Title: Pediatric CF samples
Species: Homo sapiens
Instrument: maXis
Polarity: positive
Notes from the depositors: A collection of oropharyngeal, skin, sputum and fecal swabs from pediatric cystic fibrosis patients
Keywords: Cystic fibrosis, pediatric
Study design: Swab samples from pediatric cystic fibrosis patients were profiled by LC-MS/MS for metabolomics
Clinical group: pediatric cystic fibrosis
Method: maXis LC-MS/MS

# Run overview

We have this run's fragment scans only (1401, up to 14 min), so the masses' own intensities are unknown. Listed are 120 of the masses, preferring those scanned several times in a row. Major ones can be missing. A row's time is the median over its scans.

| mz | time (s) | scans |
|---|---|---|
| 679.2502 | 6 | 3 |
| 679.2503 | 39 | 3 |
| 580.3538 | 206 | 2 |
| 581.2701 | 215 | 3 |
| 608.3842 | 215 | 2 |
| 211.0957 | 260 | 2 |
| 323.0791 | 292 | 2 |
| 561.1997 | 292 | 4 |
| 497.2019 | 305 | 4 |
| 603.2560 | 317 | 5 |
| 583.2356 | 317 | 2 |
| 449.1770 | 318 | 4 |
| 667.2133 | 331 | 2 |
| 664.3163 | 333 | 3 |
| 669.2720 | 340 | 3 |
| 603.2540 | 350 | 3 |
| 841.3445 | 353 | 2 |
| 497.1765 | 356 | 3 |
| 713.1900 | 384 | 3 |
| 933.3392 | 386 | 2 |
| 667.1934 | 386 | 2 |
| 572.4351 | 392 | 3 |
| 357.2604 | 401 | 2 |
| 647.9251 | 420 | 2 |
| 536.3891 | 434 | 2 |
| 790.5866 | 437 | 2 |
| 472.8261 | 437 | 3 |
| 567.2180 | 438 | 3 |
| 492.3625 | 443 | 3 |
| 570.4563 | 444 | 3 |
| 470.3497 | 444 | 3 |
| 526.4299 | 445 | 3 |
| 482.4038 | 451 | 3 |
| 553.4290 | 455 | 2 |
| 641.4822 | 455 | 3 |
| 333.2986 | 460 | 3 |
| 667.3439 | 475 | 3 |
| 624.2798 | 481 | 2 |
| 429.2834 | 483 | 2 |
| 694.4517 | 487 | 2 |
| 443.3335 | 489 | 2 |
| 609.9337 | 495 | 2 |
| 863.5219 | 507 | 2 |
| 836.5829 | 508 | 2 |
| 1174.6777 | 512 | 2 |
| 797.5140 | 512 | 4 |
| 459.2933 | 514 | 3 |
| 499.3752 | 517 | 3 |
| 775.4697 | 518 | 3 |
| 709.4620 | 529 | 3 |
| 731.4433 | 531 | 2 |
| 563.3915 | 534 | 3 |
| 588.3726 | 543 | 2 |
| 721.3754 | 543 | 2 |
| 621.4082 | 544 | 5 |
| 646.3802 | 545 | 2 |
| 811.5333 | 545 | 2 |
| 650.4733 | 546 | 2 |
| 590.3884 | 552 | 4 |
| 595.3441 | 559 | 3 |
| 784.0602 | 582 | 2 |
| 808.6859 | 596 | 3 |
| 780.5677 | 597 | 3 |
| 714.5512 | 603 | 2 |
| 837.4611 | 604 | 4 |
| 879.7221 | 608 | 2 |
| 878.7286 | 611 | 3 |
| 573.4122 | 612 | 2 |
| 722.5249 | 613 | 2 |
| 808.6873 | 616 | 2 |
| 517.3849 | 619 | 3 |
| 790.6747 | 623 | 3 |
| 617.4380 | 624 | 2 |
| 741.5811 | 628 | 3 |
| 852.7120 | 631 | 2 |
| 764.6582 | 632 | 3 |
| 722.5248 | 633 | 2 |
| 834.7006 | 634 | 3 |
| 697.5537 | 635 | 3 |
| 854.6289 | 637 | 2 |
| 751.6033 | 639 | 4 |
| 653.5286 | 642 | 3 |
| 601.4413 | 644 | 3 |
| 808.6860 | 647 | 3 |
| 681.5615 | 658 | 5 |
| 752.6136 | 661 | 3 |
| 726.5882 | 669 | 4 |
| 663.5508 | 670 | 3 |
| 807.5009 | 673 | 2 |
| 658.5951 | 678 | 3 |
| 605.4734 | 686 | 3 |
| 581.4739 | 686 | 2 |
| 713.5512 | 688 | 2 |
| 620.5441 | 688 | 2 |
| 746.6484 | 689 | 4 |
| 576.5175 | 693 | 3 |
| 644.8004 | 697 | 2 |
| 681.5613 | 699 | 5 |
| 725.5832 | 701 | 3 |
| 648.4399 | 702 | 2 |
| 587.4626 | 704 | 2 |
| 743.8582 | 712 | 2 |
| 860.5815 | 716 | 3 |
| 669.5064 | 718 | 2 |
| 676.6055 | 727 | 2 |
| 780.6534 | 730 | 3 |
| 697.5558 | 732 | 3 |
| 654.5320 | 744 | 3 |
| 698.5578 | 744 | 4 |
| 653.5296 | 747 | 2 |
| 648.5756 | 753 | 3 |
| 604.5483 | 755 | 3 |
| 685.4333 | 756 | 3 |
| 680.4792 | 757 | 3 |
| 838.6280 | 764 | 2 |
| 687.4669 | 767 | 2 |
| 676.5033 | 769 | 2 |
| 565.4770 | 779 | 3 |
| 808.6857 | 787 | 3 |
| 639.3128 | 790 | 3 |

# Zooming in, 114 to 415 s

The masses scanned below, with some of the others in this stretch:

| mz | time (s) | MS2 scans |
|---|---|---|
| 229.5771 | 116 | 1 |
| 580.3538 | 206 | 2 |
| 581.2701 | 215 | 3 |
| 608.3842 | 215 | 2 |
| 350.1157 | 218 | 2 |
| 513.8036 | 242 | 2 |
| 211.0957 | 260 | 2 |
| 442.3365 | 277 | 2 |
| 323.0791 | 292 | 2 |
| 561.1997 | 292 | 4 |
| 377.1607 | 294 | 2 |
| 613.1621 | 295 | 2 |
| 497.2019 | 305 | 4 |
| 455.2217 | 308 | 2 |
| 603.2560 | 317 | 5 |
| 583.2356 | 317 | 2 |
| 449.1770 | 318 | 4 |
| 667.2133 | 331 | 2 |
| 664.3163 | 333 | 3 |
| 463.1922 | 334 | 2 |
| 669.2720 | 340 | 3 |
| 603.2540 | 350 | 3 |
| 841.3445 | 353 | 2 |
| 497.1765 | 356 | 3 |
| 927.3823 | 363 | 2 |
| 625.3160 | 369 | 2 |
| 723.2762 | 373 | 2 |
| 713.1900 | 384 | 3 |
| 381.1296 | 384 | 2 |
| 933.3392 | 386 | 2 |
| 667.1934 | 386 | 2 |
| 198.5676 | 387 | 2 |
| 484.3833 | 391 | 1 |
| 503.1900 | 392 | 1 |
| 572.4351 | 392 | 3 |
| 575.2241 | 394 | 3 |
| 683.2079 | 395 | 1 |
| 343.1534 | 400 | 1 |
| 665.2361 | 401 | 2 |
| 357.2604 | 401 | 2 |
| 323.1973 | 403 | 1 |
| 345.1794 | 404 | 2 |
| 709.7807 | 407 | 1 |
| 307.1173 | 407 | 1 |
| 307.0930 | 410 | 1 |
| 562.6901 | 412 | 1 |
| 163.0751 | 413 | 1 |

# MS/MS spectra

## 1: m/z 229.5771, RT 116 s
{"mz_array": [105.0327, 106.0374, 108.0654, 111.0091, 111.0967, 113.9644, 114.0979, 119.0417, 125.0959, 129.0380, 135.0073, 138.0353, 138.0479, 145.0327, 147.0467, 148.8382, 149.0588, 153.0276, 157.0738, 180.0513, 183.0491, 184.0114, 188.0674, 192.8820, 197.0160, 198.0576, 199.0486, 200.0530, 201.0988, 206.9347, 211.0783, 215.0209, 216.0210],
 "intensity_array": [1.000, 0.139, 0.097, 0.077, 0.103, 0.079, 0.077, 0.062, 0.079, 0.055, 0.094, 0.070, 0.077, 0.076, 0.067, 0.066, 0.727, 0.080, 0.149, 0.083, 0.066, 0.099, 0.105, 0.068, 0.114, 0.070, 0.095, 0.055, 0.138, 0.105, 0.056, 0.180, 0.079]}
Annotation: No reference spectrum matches. Formula: undetermined.

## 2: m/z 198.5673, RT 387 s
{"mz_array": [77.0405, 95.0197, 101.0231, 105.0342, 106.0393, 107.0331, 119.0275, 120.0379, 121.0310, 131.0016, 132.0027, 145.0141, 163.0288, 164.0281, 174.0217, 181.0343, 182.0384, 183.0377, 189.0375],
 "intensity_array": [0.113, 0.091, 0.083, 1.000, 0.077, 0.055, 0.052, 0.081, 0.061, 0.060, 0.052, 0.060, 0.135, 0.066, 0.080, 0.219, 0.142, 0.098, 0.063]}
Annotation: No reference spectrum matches. Formula: undetermined.

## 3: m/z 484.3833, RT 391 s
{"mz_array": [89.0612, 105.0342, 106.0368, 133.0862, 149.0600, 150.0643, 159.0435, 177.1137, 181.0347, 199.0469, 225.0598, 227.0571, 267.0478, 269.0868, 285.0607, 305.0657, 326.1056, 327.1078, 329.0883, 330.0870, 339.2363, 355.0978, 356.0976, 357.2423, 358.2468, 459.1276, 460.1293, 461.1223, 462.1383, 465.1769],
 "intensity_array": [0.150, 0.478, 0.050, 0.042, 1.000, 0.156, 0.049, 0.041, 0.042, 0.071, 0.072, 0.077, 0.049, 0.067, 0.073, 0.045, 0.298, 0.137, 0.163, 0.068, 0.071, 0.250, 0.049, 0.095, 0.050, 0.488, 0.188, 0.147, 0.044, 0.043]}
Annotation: Tentative composition C24H54NO8+. This spectrum alone may not be enough to confirm it. Some main peaks are unassigned, so the spectrum may be mixed.

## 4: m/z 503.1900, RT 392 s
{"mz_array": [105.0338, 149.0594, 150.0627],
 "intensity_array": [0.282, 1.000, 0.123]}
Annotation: C26H31O10+; most likely C26H30O10 as [M+H]+. No structure assigned. A better scan would help confirm this.
Fragment ions: 105.0338 C7H5O+; 149.0594 C9H9O2+
Structure candidates for C26H30O10 [M+H]+, most likely first: O=C(CCC(=O)OCCOCCOC(=O)c1ccccc1)OCCOCCOC(=O)c1ccccc1 (in silico): 11%; none of these: 89%

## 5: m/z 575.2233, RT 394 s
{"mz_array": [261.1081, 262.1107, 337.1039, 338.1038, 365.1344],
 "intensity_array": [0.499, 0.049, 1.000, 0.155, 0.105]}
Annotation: Tentative composition C31H36NaO9+.
Fragment ions: 261.1081 C13H18NaO4+; 337.1039 C18H18NaO5+; 365.1344 C20H22NaO5+

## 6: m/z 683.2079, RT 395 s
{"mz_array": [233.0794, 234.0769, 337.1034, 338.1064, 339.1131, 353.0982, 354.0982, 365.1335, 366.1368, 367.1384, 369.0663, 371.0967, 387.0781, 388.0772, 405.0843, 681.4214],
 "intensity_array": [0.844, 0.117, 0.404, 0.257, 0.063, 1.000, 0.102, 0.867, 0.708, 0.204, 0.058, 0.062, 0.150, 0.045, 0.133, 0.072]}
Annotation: C36H36NaO12+; most likely C18H18O6 as [2M+Na]+. No structure assigned. This ion alone may not settle the call.
Fragment ions: 233.0794 C13H13O4+; 337.1034 C18H18NaO5+; 353.0982 C18H18NaO6+; 365.1335 C20H22NaO5+; 371.0967 C16H19O10+

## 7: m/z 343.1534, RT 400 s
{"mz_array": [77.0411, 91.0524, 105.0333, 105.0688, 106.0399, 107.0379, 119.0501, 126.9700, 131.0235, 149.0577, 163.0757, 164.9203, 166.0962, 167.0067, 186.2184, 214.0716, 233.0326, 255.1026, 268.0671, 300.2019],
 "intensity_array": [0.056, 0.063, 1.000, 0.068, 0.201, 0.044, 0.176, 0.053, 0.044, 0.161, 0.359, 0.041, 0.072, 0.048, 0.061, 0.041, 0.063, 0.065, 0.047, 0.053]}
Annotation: Tentatively Di(propylene glycol) dibenzoate, CC(COCC(C)OC(=O)c1ccccc1)OC(=O)c1ccccc1 or a related isomer (C20H22O5, [M+H]+).
Fragment ions: 105.0333 C7H5O+; 105.0688 C8H9+; 163.0757 C10H11O2+
Structure candidates for C20H22O5 [M+H]+, most likely first: Di(propylene glycol) dibenzoate, CC(COCC(C)OC(=O)c1ccccc1)OC(=O)c1ccccc1: 18%; 2-(2-benzoyloxypropoxy)propyl benzoate, CC(COC(=O)c1ccccc1)OCC(C)OC(=O)c1ccccc1: 8%; 3-(3-benzoyloxypropoxy)propyl benzoate, O=C(OCCCOCCCOC(=O)c1ccccc1)c1ccccc1: 6%; none of these: 68%

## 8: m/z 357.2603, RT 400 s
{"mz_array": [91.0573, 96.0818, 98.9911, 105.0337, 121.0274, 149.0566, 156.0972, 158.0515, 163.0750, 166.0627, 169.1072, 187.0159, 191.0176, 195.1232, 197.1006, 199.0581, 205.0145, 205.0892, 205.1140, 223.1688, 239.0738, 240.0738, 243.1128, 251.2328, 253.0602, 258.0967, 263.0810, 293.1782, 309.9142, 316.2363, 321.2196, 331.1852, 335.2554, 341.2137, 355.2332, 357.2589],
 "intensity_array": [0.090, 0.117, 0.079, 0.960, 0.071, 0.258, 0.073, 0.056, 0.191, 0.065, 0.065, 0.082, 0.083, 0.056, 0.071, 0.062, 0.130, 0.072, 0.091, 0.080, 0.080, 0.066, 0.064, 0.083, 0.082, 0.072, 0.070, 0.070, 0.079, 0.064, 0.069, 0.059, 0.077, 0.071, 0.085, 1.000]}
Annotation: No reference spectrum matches. Formula: undetermined. Low-mass fragments fit 169.1072 C7H13N4O+.

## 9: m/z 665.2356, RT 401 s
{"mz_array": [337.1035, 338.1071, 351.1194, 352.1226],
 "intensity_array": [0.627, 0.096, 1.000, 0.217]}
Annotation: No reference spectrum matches. Formula candidates: C25H42N2NaO17+, score 0.13.

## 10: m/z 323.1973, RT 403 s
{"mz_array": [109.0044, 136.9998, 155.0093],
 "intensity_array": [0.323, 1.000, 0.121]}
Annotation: C15H32O5P+; most likely C15H31O5P as [M+H]+. No structure assigned. Likely class: Organic phosphonic acids and derivatives.
Fragment ions: 109.0044 C2H6O3P+; 136.9998 C3H6O4P+; 155.0093 C3H8O5P+
Structure candidates for C15H31O5P [M+H]+, most likely first: butyl 3-dibutoxyphosphorylpropanoate, CCCCOC(=O)CCP(=O)(OCCCC)OCCCC: 49%; none of these: 51%

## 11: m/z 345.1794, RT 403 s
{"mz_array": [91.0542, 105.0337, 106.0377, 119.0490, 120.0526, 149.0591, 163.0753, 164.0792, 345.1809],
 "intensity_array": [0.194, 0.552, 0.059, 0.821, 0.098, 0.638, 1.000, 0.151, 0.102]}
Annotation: Elutes with scan 10, and the two masses fit one molecule, C15H31O5P, as [M+H]+ there and [M+Na]+ here. So this ion is probably C15H31NaO5P+.
Fragment ions: 91.0542 C7H7+; 105.0337 C7H5O+; 119.0490 C8H7O+; 149.0591 C9H9O2+; 163.0753 C10H11O2+; 345.1809 C15H31NaO5P+ precursor

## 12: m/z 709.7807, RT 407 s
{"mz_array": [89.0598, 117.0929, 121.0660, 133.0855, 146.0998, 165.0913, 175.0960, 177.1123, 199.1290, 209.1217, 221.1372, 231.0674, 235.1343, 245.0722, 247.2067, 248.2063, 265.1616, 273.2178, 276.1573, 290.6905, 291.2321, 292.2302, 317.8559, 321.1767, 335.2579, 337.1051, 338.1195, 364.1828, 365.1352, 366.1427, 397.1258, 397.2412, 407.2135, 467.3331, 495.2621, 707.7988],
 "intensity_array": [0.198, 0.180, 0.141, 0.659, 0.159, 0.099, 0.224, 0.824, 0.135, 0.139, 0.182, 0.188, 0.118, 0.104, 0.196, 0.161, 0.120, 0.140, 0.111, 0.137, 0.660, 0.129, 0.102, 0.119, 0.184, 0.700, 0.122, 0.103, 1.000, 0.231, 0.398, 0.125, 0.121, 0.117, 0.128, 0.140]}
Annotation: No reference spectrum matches. Formula: undetermined. Low-mass fragments fit 165.0913 C10H13O2+, 89.0598 C4H9O2+. Often a marker: 89.0598 (polyethylene glycol unit); isomers are possible.

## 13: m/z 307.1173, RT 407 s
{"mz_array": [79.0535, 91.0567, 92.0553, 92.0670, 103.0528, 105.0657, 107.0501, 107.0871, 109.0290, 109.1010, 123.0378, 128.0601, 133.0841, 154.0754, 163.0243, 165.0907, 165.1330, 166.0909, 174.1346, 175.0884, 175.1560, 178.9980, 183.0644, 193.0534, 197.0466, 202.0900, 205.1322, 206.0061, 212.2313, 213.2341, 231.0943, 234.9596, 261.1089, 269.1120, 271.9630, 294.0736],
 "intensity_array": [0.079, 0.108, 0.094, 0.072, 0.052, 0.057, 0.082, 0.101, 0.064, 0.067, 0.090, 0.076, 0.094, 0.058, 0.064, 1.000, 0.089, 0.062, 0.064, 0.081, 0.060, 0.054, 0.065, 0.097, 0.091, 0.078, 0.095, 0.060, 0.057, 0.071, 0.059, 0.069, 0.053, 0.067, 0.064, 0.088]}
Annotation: Tentative composition C16H19O6+.
Fragment ions: 79.0535 C6H7+; 109.0290 C6H5O2+; 109.1010 C8H13+; 165.0907 C10H13O2+; 183.0644 C9H11O4+

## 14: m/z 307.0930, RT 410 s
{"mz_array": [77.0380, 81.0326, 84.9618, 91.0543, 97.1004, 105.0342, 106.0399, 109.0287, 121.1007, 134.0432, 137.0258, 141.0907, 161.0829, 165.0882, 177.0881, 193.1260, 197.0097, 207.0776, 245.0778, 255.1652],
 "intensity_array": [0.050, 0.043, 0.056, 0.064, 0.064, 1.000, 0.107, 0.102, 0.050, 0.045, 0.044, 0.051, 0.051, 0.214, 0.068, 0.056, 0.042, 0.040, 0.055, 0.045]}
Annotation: C17H16NaO4+; most likely C17H16O4 as [M+Na]+. No structure assigned.
Fragment ions: 77.0380 C6H5+; 81.0326 C5H5O+; 91.0543 C7H7+; 105.0342 C7H5O+; 109.0287 C6H5O2+; 121.1007 C9H13+; 207.0776 C13H12NaO+
Structure candidates for C17H16O4 [M+Na]+, most likely first: CC(COC(=O)c1ccccc1)OC(=O)c1ccccc1: 39%; none of these: 61%

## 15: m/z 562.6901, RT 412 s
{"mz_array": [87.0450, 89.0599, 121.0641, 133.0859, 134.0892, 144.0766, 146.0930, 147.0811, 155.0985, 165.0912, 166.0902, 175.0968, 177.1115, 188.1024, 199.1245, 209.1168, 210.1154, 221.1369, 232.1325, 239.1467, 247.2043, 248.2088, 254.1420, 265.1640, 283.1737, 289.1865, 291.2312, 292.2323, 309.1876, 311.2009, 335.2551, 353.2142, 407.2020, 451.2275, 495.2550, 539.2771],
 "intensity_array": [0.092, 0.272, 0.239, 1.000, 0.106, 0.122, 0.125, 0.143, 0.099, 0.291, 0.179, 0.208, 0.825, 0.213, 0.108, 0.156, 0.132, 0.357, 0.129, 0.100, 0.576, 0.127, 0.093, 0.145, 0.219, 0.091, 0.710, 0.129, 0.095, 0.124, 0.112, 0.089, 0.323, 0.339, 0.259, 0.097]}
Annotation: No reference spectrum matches. Formula: undetermined. Low-mass fragments fit 165.0912 C10H13O2+, 133.0859 C6H13O3+, 89.0599 C4H9O2+. Often a marker: 133.0859 (polyethylene glycol unit), 89.0599 (polyethylene glycol unit); isomers are possible.

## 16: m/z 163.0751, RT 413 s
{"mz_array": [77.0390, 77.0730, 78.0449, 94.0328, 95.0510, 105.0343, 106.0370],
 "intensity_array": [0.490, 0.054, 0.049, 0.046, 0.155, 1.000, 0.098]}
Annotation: Composition C10H11O2+; not identified further. A better scan would help confirm this.

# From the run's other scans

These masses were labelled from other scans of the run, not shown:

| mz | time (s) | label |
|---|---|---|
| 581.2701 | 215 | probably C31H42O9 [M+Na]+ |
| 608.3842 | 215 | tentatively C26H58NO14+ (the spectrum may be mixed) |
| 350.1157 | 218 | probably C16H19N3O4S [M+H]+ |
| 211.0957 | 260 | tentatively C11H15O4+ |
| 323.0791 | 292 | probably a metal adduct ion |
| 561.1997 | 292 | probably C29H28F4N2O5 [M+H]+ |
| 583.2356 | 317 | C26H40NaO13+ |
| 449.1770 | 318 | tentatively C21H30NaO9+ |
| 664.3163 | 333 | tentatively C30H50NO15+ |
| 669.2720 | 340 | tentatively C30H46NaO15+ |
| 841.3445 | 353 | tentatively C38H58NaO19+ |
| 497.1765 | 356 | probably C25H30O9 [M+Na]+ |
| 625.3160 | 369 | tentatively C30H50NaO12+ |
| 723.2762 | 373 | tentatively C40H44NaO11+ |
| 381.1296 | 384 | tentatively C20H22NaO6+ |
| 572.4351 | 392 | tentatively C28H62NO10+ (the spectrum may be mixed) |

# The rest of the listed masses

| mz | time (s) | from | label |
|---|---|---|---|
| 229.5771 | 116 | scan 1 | no label |
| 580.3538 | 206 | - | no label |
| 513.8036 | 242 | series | probably a PEG-type polymer or detergent, one of a series with steps of C2H4O |
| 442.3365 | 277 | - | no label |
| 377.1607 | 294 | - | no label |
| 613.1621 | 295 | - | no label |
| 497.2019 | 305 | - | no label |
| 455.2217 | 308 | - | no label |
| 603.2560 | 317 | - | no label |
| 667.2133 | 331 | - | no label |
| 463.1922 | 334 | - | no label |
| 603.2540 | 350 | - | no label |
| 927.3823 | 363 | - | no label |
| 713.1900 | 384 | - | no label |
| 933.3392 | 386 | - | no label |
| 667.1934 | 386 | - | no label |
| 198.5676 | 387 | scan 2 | no label |
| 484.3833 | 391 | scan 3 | tentatively C24H54NO8+ (the spectrum may be mixed) |
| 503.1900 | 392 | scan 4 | probably C26H30O10 [M+H]+ |
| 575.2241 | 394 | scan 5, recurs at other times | tentatively C31H36NaO9+ (perhaps background, or a peak's tail) |
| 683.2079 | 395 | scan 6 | probably C18H18O6 [2M+Na]+ |
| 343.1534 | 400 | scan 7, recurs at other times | tentatively Di(propylene glycol) dibenzoate or an isomer, C20H22O5 [M+H]+, usually a lab contaminant (perhaps background, or a peak's tail) |
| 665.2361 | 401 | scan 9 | no label |
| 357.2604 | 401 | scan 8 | no label |
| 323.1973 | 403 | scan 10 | probably C15H31O5P [M+H]+ |
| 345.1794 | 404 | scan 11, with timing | probably [M+Na]+ of the molecule that gives 323.1973 (C15H31O5P) |
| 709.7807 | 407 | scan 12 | no label |
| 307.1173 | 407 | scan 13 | tentatively C16H19O6+ |
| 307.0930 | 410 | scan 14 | probably C17H16O4 [M+Na]+ |
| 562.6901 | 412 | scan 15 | no label |
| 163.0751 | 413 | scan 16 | probably C10H11O2+ |

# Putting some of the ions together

- At 403 s, 2 masses probably come from one molecule, C15H31O5P: 323.1973 [M+H]+ and 345.1794 [M+Na]+.